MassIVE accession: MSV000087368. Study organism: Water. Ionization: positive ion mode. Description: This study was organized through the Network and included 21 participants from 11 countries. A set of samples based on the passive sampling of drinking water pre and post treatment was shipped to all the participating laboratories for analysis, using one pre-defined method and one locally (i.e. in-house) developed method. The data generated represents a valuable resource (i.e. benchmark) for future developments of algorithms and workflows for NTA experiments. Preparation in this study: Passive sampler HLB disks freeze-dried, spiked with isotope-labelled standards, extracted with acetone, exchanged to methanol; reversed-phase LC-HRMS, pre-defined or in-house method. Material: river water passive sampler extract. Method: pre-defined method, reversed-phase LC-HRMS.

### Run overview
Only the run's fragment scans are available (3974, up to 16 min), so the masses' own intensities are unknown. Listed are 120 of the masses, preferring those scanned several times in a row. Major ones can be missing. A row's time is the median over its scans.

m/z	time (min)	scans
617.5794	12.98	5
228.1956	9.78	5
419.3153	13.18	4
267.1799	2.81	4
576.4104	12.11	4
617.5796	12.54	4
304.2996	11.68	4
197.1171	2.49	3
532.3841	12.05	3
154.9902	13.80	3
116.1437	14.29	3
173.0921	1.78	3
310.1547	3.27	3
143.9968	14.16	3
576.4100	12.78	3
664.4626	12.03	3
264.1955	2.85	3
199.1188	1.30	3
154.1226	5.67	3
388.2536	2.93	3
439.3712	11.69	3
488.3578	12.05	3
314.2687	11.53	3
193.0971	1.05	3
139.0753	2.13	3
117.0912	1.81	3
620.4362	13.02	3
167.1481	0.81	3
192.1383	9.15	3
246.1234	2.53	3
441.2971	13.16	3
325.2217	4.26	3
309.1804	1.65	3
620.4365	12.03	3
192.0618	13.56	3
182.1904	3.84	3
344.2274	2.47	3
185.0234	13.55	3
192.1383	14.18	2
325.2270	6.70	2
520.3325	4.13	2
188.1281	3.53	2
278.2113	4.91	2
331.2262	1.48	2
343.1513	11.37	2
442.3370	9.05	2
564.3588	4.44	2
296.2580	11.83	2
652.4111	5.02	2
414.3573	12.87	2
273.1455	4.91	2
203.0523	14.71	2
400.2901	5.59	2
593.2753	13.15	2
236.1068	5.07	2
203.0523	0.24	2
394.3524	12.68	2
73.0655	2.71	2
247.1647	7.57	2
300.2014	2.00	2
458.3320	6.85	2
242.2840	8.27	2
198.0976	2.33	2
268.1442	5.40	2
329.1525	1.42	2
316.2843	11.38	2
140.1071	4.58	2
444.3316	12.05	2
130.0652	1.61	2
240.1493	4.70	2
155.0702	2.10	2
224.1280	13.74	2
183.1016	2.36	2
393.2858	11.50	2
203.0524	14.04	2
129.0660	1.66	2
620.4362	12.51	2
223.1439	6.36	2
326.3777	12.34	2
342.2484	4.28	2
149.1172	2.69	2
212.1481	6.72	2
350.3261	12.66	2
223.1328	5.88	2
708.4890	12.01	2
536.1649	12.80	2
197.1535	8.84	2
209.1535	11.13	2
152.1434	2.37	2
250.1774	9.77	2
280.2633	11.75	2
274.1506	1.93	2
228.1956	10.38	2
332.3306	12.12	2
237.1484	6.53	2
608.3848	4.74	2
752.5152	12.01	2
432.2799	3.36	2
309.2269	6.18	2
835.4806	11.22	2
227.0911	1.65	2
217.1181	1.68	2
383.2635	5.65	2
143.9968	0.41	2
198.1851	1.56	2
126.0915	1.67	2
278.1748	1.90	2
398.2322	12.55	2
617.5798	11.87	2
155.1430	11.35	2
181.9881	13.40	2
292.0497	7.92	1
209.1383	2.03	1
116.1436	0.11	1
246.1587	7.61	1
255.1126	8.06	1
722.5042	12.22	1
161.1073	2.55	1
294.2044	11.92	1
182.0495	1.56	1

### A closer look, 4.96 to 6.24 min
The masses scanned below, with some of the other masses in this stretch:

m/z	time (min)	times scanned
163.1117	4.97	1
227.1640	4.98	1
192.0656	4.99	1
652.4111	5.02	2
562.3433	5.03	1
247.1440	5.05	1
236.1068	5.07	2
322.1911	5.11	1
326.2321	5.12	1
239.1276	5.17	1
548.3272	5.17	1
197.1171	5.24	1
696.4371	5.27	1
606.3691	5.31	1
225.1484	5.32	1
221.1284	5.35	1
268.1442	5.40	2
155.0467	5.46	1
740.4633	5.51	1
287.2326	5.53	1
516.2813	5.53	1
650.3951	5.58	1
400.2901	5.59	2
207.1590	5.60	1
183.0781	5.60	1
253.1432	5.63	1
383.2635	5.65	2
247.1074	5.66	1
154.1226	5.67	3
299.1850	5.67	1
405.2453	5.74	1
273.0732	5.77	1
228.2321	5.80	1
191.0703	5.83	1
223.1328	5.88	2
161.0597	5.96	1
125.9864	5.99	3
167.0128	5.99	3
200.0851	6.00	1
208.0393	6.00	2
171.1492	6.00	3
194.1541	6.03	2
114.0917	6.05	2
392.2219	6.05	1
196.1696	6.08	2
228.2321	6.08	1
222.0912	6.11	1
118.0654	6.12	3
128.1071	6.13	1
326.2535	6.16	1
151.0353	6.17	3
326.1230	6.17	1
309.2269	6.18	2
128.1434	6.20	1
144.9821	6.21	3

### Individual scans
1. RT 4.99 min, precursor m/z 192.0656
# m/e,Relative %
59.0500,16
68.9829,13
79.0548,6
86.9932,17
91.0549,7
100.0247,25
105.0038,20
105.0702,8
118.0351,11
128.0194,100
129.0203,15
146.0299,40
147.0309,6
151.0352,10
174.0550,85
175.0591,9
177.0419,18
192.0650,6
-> Best ion formula, uncertain: C10H10NO3+. Some main peaks are unassigned, so the spectrum may be mixed.

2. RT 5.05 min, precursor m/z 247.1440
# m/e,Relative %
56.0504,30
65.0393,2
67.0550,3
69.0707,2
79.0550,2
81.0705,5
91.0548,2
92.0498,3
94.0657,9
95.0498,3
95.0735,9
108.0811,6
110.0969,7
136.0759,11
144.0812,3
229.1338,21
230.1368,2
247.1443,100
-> The ion is C14H19N2O2+. (p = 1.00). Class: Azoles.
Fragment ions:
  m/z 56.0504 C3H6N+
  m/z 65.0393 C5H5+
  m/z 67.0550 C5H7+
  m/z 69.0707 C5H9+
  m/z 79.0550 C6H7+
  m/z 81.0705 C6H9+
  m/z 91.0548 C7H7+
  m/z 92.0498 C6H6N+
  m/z 94.0657 C6H8N+
  m/z 95.0498 C6H7O+
  m/z 108.0811 C7H10N+
  m/z 110.0969 C7H12N+
  m/z 136.0759 C8H10NO+
  m/z 144.0812 C10H10N+
  m/z 229.1338 C14H17N2O+ (H2O lost)
  m/z 247.1443 precursor

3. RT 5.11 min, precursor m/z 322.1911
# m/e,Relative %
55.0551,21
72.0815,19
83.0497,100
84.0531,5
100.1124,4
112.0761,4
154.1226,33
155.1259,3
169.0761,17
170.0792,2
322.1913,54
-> Best ion formula, uncertain: C20H24N3O+. (p = 0.83).
Fragment ions:
  m/z 55.0551 C4H7+
  m/z 72.0815 C4H10N+
  m/z 83.0497 C5H7O+
  m/z 100.1124 C6H14N+
  m/z 154.1226 C9H16NO+
  m/z 169.0761 C11H9N2+
  m/z 322.1913 precursor

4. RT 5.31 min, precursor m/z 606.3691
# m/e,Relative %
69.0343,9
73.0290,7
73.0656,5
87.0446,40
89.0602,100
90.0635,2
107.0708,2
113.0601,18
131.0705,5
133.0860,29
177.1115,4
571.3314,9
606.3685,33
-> C26H56NO14+; most likely C26H52O14 as [M+NH4]+. No structure assigned. (p = 0.96).
Structure candidates for C26H52O14 [M+NH4]+, most likely first:
  COC(=O)CCOCCOCCOCCOCCOCCOCCOCCOCCOCCOCCOCCO (27%)
  OCCOCCOCCOCCOCCOCCOC=COCCOCCOCCOCCOCCOCCO (in silico) (4%)
  CC(=O)OCCOCCOCCOCCOCCOCCOCCOCCOCCOCCOCCOCCO (in silico) (3%)
  something else (66%)
Fragment ions:
  m/z 69.0343 C4H5O+
  m/z 73.0290 C3H5O2+
  m/z 73.0656 C4H9O+
  m/z 87.0446 C4H7O2+
  m/z 89.0602 C4H9O2+
  m/z 113.0601 C6H9O2+
  m/z 131.0705 C6H11O3+
  m/z 133.0860 C6H13O3+
  m/z 606.3685 precursor

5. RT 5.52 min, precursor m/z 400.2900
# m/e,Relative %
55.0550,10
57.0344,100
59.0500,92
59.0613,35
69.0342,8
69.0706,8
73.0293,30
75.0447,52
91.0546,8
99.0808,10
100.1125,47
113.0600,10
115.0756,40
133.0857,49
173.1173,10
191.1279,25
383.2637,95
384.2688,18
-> The ion is C18H42NO8+. (p = 0.98).
Fragment ions:
  m/z 55.0550 C4H7+
  m/z 57.0344 C3H5O+
  m/z 59.0500 C3H7O+
  m/z 69.0342 C4H5O+
  m/z 69.0706 C5H9+
  m/z 73.0293 C3H5O2+
  m/z 75.0447 C3H7O2+
  m/z 91.0546 C7H7+
  m/z 99.0808 C6H11O+
  m/z 113.0600 C6H9O2+
  m/z 115.0756 C6H11O2+
  m/z 133.0857 C6H13O3+
  m/z 173.1173 C9H17O3+
  m/z 191.1279 C9H19O4+
  m/z 383.2637 C18H39O8+ (NH3 lost)

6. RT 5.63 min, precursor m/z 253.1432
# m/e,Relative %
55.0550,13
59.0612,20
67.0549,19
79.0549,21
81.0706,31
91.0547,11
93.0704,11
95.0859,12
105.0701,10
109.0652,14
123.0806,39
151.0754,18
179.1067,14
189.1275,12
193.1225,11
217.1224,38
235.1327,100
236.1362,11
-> C14H21O4+; most likely C14H20O4 as [M+H]+. No structure assigned. (p = 0.92).
Fragment ions:
  m/z 55.0550 C4H7+
  m/z 67.0549 C5H7+
  m/z 79.0549 C6H7+
  m/z 81.0706 C6H9+
  m/z 91.0547 C7H7+
  m/z 93.0704 C7H9+
  m/z 95.0859 C7H11+
  m/z 105.0701 C8H9+
  m/z 109.0652 C7H9O+
  m/z 123.0806 C8H11O+
  m/z 151.0754 C9H11O2+
  m/z 179.1067 C11H15O2+ (C3H6O2 lost)
  m/z 189.1275 C13H17O+ (CH2O2 + H2O lost)
  m/z 193.1225 C12H17O2+ (C2H4O2 lost)
  m/z 217.1224 C14H17O2+ (2 H2O lost)
  m/z 235.1327 C14H19O3+ (H2O lost)

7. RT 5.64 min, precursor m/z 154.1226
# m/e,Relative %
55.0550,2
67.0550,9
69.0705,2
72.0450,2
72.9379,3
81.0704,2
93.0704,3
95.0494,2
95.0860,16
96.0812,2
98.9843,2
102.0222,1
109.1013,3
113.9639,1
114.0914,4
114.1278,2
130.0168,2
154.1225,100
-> The ion is C9H16NO+. (p = 0.97).
Fragment ions:
  m/z 55.0550 C4H7+ (C5H9NO lost)
  m/z 67.0550 C5H7+ (C4H9NO lost)
  m/z 69.0705 C5H9+ (C4H7NO lost)
  m/z 72.0450 C3H6NO+ (C6H10 lost)
  m/z 81.0704 C6H9+ (C3H7NO lost)
  m/z 93.0704 C7H9+ (C2H7NO lost)
  m/z 95.0494 C6H7O+ (C3H9N lost)
  m/z 95.0860 C7H11+ (C2H5NO lost)
  m/z 96.0812 C6H10N+ (C3H6O lost)
  m/z 109.1013 C8H13+ (CH3NO lost)
  m/z 114.0914 C6H12NO+ (C3H4 lost)
  m/z 154.1225 precursor

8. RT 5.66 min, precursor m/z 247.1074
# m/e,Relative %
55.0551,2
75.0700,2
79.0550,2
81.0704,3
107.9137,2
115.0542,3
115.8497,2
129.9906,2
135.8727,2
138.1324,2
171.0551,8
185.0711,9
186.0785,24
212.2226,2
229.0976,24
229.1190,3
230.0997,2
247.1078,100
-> C13H15N2O3+; most likely C13H14N2O3 as [M+H]+. No structure assigned. (p = 0.99).
Fragment ions:
  m/z 55.0551 C4H7+
  m/z 79.0550 C6H7+
  m/z 81.0704 C6H9+
  m/z 115.0542 C9H7+
  m/z 171.0551 C10H7N2O+ (C3H8O2 lost)
  m/z 185.0711 C11H9N2O+ (C2H6O2 lost)
  m/z 186.0785 C11H10N2O+•
  m/z 229.0976 C13H13N2O2+ (H2O lost)
  m/z 247.1078 precursor

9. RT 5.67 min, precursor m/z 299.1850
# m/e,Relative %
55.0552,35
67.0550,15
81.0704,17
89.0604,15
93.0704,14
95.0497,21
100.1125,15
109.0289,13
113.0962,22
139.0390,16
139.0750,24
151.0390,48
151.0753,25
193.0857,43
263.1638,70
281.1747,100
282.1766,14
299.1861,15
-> C16H27O5+; most likely C16H26O5 as [M+H]+. No structure assigned. (p = 0.95).
Fragment ions:
  m/z 55.0552 C4H7+
  m/z 67.0550 C5H7+
  m/z 81.0704 C6H9+
  m/z 89.0604 C4H9O2+
  m/z 93.0704 C7H9+
  m/z 95.0497 C6H7O+
  m/z 109.0289 C6H5O2+
  m/z 113.0962 C7H13O+
  m/z 139.0390 C7H7O3+
  m/z 139.0750 C8H11O2+
  m/z 151.0390 C8H7O3+
  m/z 151.0753 C9H11O2+
  m/z 263.1638 C16H23O3+ (2 H2O lost)
  m/z 281.1747 C16H25O4+ (H2O lost)
  m/z 299.1861 precursor

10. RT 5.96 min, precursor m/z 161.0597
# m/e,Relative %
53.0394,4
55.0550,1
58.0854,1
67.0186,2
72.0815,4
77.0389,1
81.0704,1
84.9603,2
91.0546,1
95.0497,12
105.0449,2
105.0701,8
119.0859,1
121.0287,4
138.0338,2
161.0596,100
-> C10H9O2+; most likely C10H8O2 as [M+H]+. No structure assigned. (p = 0.93).
Structure candidates for C10H8O2 [M+H]+, most likely first:
  5-methylisochromen-1-one, Cc1cccc2c(=O)occc12 (13%)
  Methylchromone, Cc1coc2ccccc2c1=O (11%)
  2-methylchromen-4-one, Cc1cc(=O)c2ccccc2o1 (10%)
  something else (66%)
Fragment ions:
  m/z 53.0394 C4H5+
  m/z 67.0186 C4H3O+ (C6H6O lost)
  m/z 77.0389 C6H5+ (C4H4O2 lost)
  m/z 91.0546 C7H7+ (C3H2O2 lost)
  m/z 95.0497 C6H7O+ (C4H2O lost)
  m/z 105.0701 C8H9+ (C2O2 lost)
  m/z 121.0287 C7H5O2+ (C3H4 lost)
  m/z 161.0596 precursor

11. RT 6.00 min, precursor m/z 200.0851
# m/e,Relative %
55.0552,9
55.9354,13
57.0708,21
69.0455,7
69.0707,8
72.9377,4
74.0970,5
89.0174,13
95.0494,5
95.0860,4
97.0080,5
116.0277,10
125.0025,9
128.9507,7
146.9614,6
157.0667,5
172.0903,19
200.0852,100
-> C8H14N3OS+; most likely C8H13N3OS as [M+H]+. No structure assigned. (p = 0.86).
Structure candidates for C8H13N3OS [M+H]+, most likely first:
  Metribuzin-desamino, CSc1nnc(C(C)(C)C)c(=O)[nH]1 (21%)
  CN(C=O)c1nnc(C(C)(C)C)s1 (in silico) (3%)
  something else (76%)
Fragment ions:
  m/z 55.0552 C4H7+
  m/z 57.0708 C4H9+
  m/z 69.0455 C3H5N2+
  m/z 69.0707 C5H9+
  m/z 74.0970 C4H12N+
  m/z 89.0174 C2H5N2S+
  m/z 95.0494 C6H7O+
  m/z 95.0860 C7H11+
  m/z 116.0277 C3H6N3S+ (C5H8O lost)
  m/z 172.0903 C7H14N3S+ (CO lost)
  m/z 200.0852 precursor

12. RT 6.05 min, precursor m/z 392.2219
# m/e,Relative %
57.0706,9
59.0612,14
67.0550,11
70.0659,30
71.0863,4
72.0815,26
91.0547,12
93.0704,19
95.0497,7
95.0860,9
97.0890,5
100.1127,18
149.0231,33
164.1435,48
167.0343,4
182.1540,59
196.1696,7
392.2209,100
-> [M]+ of C25H30NO3: Trospium, O=C(OC1CC2CCC(C1)[N+]21CCCC1)C(O)(c1ccccc1)c1ccccc1, or an isomer much like it. (p = 0.96). Class: Benzene and substituted derivatives.
Structure candidates for C25H30NO3 [M]+, most likely first:
  Trospium, O=C(OC1CC2CCC(C1)[N+]21CCCC1)C(O)(c1ccccc1)c1ccccc1 (12%)
  something else (88%)
Fragment ions:
  m/z 57.0706 C4H9+
  m/z 67.0550 C5H7+
  m/z 70.0659 C4H8N+
  m/z 71.0863 C5H11+
  m/z 72.0815 C4H10N+
  m/z 91.0547 C7H7+
  m/z 93.0704 C7H9+
  m/z 95.0497 C6H7O+
  m/z 95.0860 C7H11+
  m/z 100.1127 C6H14N+
  m/z 149.0231 C8H5O3+
  m/z 164.1435 C11H18N+
  m/z 182.1540 C11H20NO+
  m/z 196.1696 C12H22NO+
  m/z 392.2209 precursor

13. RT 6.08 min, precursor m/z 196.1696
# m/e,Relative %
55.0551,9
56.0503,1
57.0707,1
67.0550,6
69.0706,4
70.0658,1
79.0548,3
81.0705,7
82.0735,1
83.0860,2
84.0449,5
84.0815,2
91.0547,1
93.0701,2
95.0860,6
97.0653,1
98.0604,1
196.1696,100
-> C12H22NO+; most likely C12H21NO as [M+H]+. No structure assigned. (p = 0.75).
Structure candidates for C12H21NO [M+H]+, most likely first:
  5-[(E)-oct-1-enyl]pyrrolidin-2-one, CCCCCCC=CC1CCC(=O)N1 (17%)
  something else (83%)
Fragment ions:
  m/z 55.0551 C4H7+
  m/z 56.0503 C3H6N+
  m/z 57.0707 C4H9+
  m/z 67.0550 C5H7+
  m/z 69.0706 C5H9+
  m/z 70.0658 C4H8N+
  m/z 79.0548 C6H7+
  m/z 81.0705 C6H9+
  m/z 83.0860 C6H11+
  m/z 84.0449 C4H6NO+
  m/z 84.0815 C5H10N+
  m/z 91.0547 C7H7+
  m/z 93.0701 C7H9+
  m/z 95.0860 C7H11+
  m/z 97.0653 C6H9O+ (C6H13N lost)
  m/z 98.0604 C5H8NO+ (C7H14 lost)
  m/z 196.1696 precursor

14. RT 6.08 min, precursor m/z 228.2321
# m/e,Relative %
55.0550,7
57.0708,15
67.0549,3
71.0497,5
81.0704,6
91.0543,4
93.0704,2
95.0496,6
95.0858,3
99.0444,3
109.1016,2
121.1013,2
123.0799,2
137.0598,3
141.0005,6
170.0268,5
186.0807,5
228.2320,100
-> Best ion formula, uncertain: C14H30NO+. (p = 0.87).
Fragment ions:
  m/z 55.0550 C4H7+
  m/z 57.0708 C4H9+
  m/z 67.0549 C5H7+
  m/z 71.0497 C4H7O+
  m/z 81.0704 C6H9+
  m/z 93.0704 C7H9+
  m/z 95.0858 C7H11+
  m/z 109.1016 C8H13+
  m/z 121.1013 C9H13+
  m/z 228.2320 precursor

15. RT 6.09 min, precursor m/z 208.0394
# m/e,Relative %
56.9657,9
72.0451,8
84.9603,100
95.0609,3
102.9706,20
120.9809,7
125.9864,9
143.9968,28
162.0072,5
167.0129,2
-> Likely inorganic or metal-containing ion. (p = 0.80)

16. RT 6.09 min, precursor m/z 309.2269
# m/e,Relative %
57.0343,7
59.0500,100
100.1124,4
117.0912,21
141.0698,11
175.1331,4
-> C15H33O6+; most likely C15H32O6 as [M+H]+. No structure assigned. (p = 0.97). Class: Organooxygen compounds.
Structure candidates for C15H32O6 [M+H]+, most likely first:
  PPG (5), CC(O)COC(C)COC(C)COC(C)COC(C)CO (28%)
  CC(O)COCC(C)OC(C)COCC(C)OC(C)CO (8%)
  CC(O)COC(C)COCC(C)OCC(C)OCC(C)O (4%)
  OCCCOCCCOCCCOCCCOCCCO (3%)
  something else (57%)
Fragment ions:
  m/z 57.0343 C3H5O+
  m/z 59.0500 C3H7O+
  m/z 117.0912 C6H13O2+

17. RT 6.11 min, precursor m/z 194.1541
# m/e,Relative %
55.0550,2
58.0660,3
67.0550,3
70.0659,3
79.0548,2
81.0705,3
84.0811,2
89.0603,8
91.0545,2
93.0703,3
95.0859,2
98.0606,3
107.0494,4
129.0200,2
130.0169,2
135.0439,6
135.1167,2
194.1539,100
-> Best ion formula, uncertain: C12H20NO+. This spectrum alone may not be enough to confirm it. (p = 0.83).
Structure candidates for C12H19NO [M+H]+, most likely first:
  1-azatricyclo[7.3.1.05,13]tridecan-2-one, O=C1CCC2CCCC3CCCN1C32 (12%)
  something else (88%)
Fragment ions:
  m/z 55.0550 C4H7+
  m/z 58.0660 C3H8N+
  m/z 67.0550 C5H7+
  m/z 70.0659 C4H8N+
  m/z 79.0548 C6H7+
  m/z 81.0705 C6H9+
  m/z 84.0811 C5H10N+
  m/z 91.0545 C7H7+
  m/z 93.0703 C7H9+
  m/z 95.0859 C7H11+ (C5H9NO lost)
  m/z 98.0606 C5H8NO+ (C7H12 lost)
  m/z 107.0494 C7H7O+ (C5H13N lost)
  m/z 135.1167 C10H15+ (C2H5NO lost)
  m/z 194.1539 precursor

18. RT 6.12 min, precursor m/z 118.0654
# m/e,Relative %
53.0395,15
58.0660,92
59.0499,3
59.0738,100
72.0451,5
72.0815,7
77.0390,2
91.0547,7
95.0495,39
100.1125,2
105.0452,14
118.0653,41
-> The ion is C8H8N+.

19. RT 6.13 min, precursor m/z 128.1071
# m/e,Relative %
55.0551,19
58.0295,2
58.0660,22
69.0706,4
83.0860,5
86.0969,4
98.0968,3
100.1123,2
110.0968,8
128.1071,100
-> C7H14NO+; most likely C7H13NO as [M+H]+. No structure assigned. (p = 0.88).
Structure candidates for C7H13NO [M+H]+, most likely first:
  azepane-1-carbaldehyde, O=CN1CCCCCC1 (7%)
  azocan-2-one, O=C1CCCCCCN1 (3%)
  something else (90%)
Fragment ions:
  m/z 55.0551 C4H7+ (C3H7NO lost)
  m/z 58.0295 C2H4NO+ (C5H10 lost)
  m/z 58.0660 C3H8N+ (C4H6O lost)
  m/z 69.0706 C5H9+ (C2H5NO lost)
  m/z 83.0860 C6H11+ (CH3NO lost)
  m/z 86.0969 C5H12N+ (C2H2O lost)
  m/z 98.0968 C6H12N+ (CH2O lost)
  m/z 100.1123 C6H14N+ (CO lost)
  m/z 110.0968 C7H12N+ (H2O lost)
  m/z 128.1071 precursor

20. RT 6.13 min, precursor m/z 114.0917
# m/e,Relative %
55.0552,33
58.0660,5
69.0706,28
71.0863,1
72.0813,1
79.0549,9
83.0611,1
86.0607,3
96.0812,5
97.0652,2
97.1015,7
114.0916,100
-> Likely Caprolactam, OC1=NCCCCC1 (C6H11NO, [M+H]+). (p = 0.79).
Structure candidates for C6H11NO [M+H]+, most likely first:
  Caprolactam, OC1=NCCCCC1 (79%)
  something else (21%)
Fragment ions:
  m/z 55.0552 C4H7+ (C2H5NO lost)
  m/z 58.0660 C3H8N+ (C3H4O lost)
  m/z 69.0706 C5H9+ (CH3NO lost)
  m/z 79.0549 C6H7+ (H2O + NH3 lost)
  m/z 86.0607 C4H8NO+ (C2H4 lost)
  m/z 96.0812 C6H10N+ (H2O lost)
  m/z 97.0652 C6H9O+ (NH3 lost)
  m/z 114.0916 precursor

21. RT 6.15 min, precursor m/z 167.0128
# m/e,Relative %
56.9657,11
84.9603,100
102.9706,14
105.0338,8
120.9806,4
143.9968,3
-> Likely inorganic or metal-containing ion. (p = 0.80)

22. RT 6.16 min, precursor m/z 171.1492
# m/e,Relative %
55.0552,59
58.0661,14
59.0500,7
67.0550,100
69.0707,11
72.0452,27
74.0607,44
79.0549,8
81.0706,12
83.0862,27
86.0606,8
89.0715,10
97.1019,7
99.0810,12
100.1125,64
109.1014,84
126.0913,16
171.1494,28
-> C9H19N2O+; most likely C9H18N2O as [M+H]+. No structure assigned. (p = 0.76).
Fragment ions:
  m/z 55.0552 C4H7+
  m/z 58.0661 C3H8N+
  m/z 59.0500 C3H7O+
  m/z 67.0550 C5H7+
  m/z 69.0707 C5H9+
  m/z 72.0452 C3H6NO+ (C6H13N lost)
  m/z 74.0607 C3H8NO+ (C6H11N lost)
  m/z 79.0549 C6H7+
  m/z 81.0706 C6H9+ (C3H10N2O lost)
  m/z 83.0862 C6H11+ (C3H8N2O lost)
  m/z 86.0606 C4H8NO+ (C5H11N lost)
  m/z 89.0715 C3H9N2O+ (C6H10 lost)
  m/z 97.1019 C7H13+ (C2H6N2O lost)
  m/z 99.0810 C6H11O+ (C3H8N2 lost)
  m/z 100.1125 C6H14N+ (C3H5NO lost)
  m/z 109.1014 C8H13+ (CH6N2O lost)
  m/z 126.0913 C7H12NO+ (C2H7N lost)
  m/z 171.1494 precursor

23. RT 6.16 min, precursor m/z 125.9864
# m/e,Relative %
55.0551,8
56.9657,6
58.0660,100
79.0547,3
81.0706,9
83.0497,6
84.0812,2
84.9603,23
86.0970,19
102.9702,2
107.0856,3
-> Formula: undetermined. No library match.

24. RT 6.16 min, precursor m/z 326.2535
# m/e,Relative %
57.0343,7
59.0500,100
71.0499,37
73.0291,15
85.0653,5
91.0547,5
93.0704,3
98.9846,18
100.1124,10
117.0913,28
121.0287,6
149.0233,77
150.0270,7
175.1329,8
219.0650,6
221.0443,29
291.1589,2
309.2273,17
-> Comes out with scan 16, and the two masses fit one molecule, C15H32O6, as [M+H]+ there and [M+NH4]+ here. [M+NH4]+ of C15H32O6; probably PPG (5), CC(O)COC(C)COC(C)COC(C)COC(C)CO or a near isomer. (p = 0.77). Class: Organooxygen compounds.
Structure candidates for C15H32O6 [M+NH4]+, most likely first:
  PPG (5), CC(O)COC(C)COC(C)COC(C)COC(C)CO (40%)
  OCCCOCCCOCCCOCCCOCCCO (10%)
  something else (50%)
Fragment ions:
  m/z 57.0343 C3H5O+
  m/z 59.0500 C3H7O+
  m/z 71.0499 C4H7O+
  m/z 73.0291 C3H5O2+
  m/z 85.0653 C5H9O+
  m/z 91.0547 C7H7+
  m/z 117.0913 C6H13O2+
  m/z 175.1329 C9H19O3+
  m/z 309.2273 C15H33O6+ (NH3 lost)

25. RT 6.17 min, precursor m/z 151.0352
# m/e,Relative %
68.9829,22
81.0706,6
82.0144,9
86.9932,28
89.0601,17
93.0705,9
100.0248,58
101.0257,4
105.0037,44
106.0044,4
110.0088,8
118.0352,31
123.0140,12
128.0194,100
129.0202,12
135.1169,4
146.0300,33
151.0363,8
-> Likely magnesium adduct ion: MgC5H7N2O2+. (p = 0.79)

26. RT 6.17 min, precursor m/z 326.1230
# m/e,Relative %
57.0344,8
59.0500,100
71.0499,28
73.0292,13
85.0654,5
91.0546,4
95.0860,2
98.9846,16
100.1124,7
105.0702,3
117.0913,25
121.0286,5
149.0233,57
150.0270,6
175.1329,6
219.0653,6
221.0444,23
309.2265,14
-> C15H20NO7+; most likely C15H16O7 as [M+NH4]+. No structure assigned. (p = 0.93).
Fragment ions:
  m/z 57.0344 C3H5O+
  m/z 59.0500 C3H7O+
  m/z 71.0499 C4H7O+
  m/z 73.0292 C3H5O2+
  m/z 85.0654 C5H9O+
  m/z 91.0546 C7H7+
  m/z 117.0913 C6H13O2+
  m/z 121.0286 C7H5O2+
  m/z 149.0233 C8H5O3+
  m/z 219.0653 C12H11O4+
  m/z 221.0444 C11H9O5+

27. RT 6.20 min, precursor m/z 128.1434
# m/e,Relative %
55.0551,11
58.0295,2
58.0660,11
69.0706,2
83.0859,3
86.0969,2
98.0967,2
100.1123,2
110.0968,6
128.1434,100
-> C8H18N+; most likely C8H17N as [M+H]+. No structure assigned. (p = 0.85).
Structure candidates for C8H17N [M+H]+, most likely first:
  N-ethylhex-2-en-1-amine, CCCC=CCNCC (21%)
  N-Ethyl-hexahydro-1H-azepine, CCN1CCCCCC1 (5%)
  N-Ethylcyclohexylamine, CCNC1CCCCC1 (3%)
  something else (71%)
Fragment ions:
  m/z 55.0551 C4H7+ (C4H11N lost)
  m/z 58.0660 C3H8N+ (C5H10 lost)
  m/z 69.0706 C5H9+ (C3H9N lost)
  m/z 83.0859 C6H11+ (C2H7N lost)
  m/z 86.0969 C5H12N+ (C3H6 lost)
  m/z 98.0967 C6H12N+ (C2H6 lost)
  m/z 100.1123 C6H14N+ (C2H4 lost)
  m/z 128.1434 precursor

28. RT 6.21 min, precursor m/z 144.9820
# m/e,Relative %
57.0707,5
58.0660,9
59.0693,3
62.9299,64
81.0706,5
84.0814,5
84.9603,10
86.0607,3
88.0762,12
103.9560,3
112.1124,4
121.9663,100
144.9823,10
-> Precursor loses C2H4O2 to 84.9603. Formula: undetermined. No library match.

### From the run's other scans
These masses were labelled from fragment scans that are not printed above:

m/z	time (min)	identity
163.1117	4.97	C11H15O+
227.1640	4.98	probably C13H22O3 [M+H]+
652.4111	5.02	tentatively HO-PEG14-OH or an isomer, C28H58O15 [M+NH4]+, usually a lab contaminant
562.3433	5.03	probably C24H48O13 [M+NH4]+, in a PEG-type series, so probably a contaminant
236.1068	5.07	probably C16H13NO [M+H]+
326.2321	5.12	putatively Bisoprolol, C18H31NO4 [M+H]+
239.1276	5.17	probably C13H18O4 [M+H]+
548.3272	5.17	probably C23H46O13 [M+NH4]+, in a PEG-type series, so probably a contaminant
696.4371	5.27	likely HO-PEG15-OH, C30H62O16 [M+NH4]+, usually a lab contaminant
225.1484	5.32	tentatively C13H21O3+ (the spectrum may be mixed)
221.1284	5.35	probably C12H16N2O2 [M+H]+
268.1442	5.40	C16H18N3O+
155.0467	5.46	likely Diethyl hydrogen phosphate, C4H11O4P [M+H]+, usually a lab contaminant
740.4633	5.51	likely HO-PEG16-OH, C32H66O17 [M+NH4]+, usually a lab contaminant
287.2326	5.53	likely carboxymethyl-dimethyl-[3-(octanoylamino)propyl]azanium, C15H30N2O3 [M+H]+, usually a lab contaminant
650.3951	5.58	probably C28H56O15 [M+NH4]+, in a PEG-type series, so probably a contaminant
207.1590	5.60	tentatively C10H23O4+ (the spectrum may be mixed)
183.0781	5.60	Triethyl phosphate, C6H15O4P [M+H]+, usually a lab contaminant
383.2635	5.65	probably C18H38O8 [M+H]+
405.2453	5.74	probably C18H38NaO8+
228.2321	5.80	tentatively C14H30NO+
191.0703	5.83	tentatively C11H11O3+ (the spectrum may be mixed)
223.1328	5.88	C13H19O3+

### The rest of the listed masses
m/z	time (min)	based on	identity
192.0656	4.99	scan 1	tentatively C10H10NO3+ (the spectrum may be mixed)
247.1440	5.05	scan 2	C14H19N2O2+
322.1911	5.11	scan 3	tentatively C20H24N3O+
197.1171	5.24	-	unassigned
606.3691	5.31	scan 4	probably C26H52O14 [M+NH4]+, in a PEG-type series, so probably a contaminant
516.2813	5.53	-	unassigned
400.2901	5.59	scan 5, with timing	probably [M+NH4]+ of the molecule that gives 383.2635 (C18H38O8)
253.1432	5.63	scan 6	probably C14H20O4 [M+H]+
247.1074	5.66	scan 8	probably C13H14N2O3 [M+H]+
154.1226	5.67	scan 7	C9H16NO+
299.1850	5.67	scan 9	probably C16H26O5 [M+H]+
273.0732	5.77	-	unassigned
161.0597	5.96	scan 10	probably C10H8O2 [M+H]+
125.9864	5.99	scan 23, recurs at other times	unassigned (perhaps background, or a peak's tail)
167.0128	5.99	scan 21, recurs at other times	probably an inorganic or metal-containing ion (perhaps background, or a peak's tail)
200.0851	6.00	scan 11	probably C8H13N3OS [M+H]+
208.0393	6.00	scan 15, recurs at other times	probably an inorganic or metal-containing ion (perhaps background, or a peak's tail)
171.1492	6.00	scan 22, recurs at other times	probably C9H18N2O [M+H]+ (perhaps background, or a peak's tail)
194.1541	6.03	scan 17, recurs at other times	tentatively C12H20NO+ (perhaps background, or a peak's tail)
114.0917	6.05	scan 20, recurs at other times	likely Caprolactam, C6H11NO [M+H]+, usually a lab contaminant (perhaps background, or a peak's tail)
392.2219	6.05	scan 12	Trospium or an isomer, C25H30NO3 [M]+
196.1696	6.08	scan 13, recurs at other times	probably C12H21NO [M+H]+ (perhaps background, or a peak's tail)
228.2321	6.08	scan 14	tentatively C14H30NO+
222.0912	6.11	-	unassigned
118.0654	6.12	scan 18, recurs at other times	probably C8H8N+ (perhaps background, or a peak's tail)
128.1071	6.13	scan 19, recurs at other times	probably C7H13NO [M+H]+ (perhaps background, or a peak's tail)
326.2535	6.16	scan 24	likely PPG (5) or an isomer, C15H32O6 [M+NH4]+, usually a lab contaminant
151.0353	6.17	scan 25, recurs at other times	probably a magnesium adduct ion (perhaps background, or a peak's tail)
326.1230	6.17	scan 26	probably C15H16O7 [M+NH4]+
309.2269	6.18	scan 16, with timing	probably [M+H]+ of the molecule that gives 326.2535 (likely PPG (5) or an isomer), usually a lab contaminant
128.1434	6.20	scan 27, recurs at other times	probably C8H17N [M+H]+ (perhaps background, or a peak's tail)
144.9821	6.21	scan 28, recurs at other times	unassigned (perhaps background, or a peak's tail)

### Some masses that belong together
- At 5.65 min, 2 masses probably come from one molecule, C18H38O8: 383.2635 [M+H]+ and 400.2901 [M+NH4]+.
- At 6.16 min, 2 masses probably come from one molecule, likely PPG (5) or an isomer (C15H32O6), usually a lab contaminant: 326.2535 [M+NH4]+ and 309.2269 [M+H]+.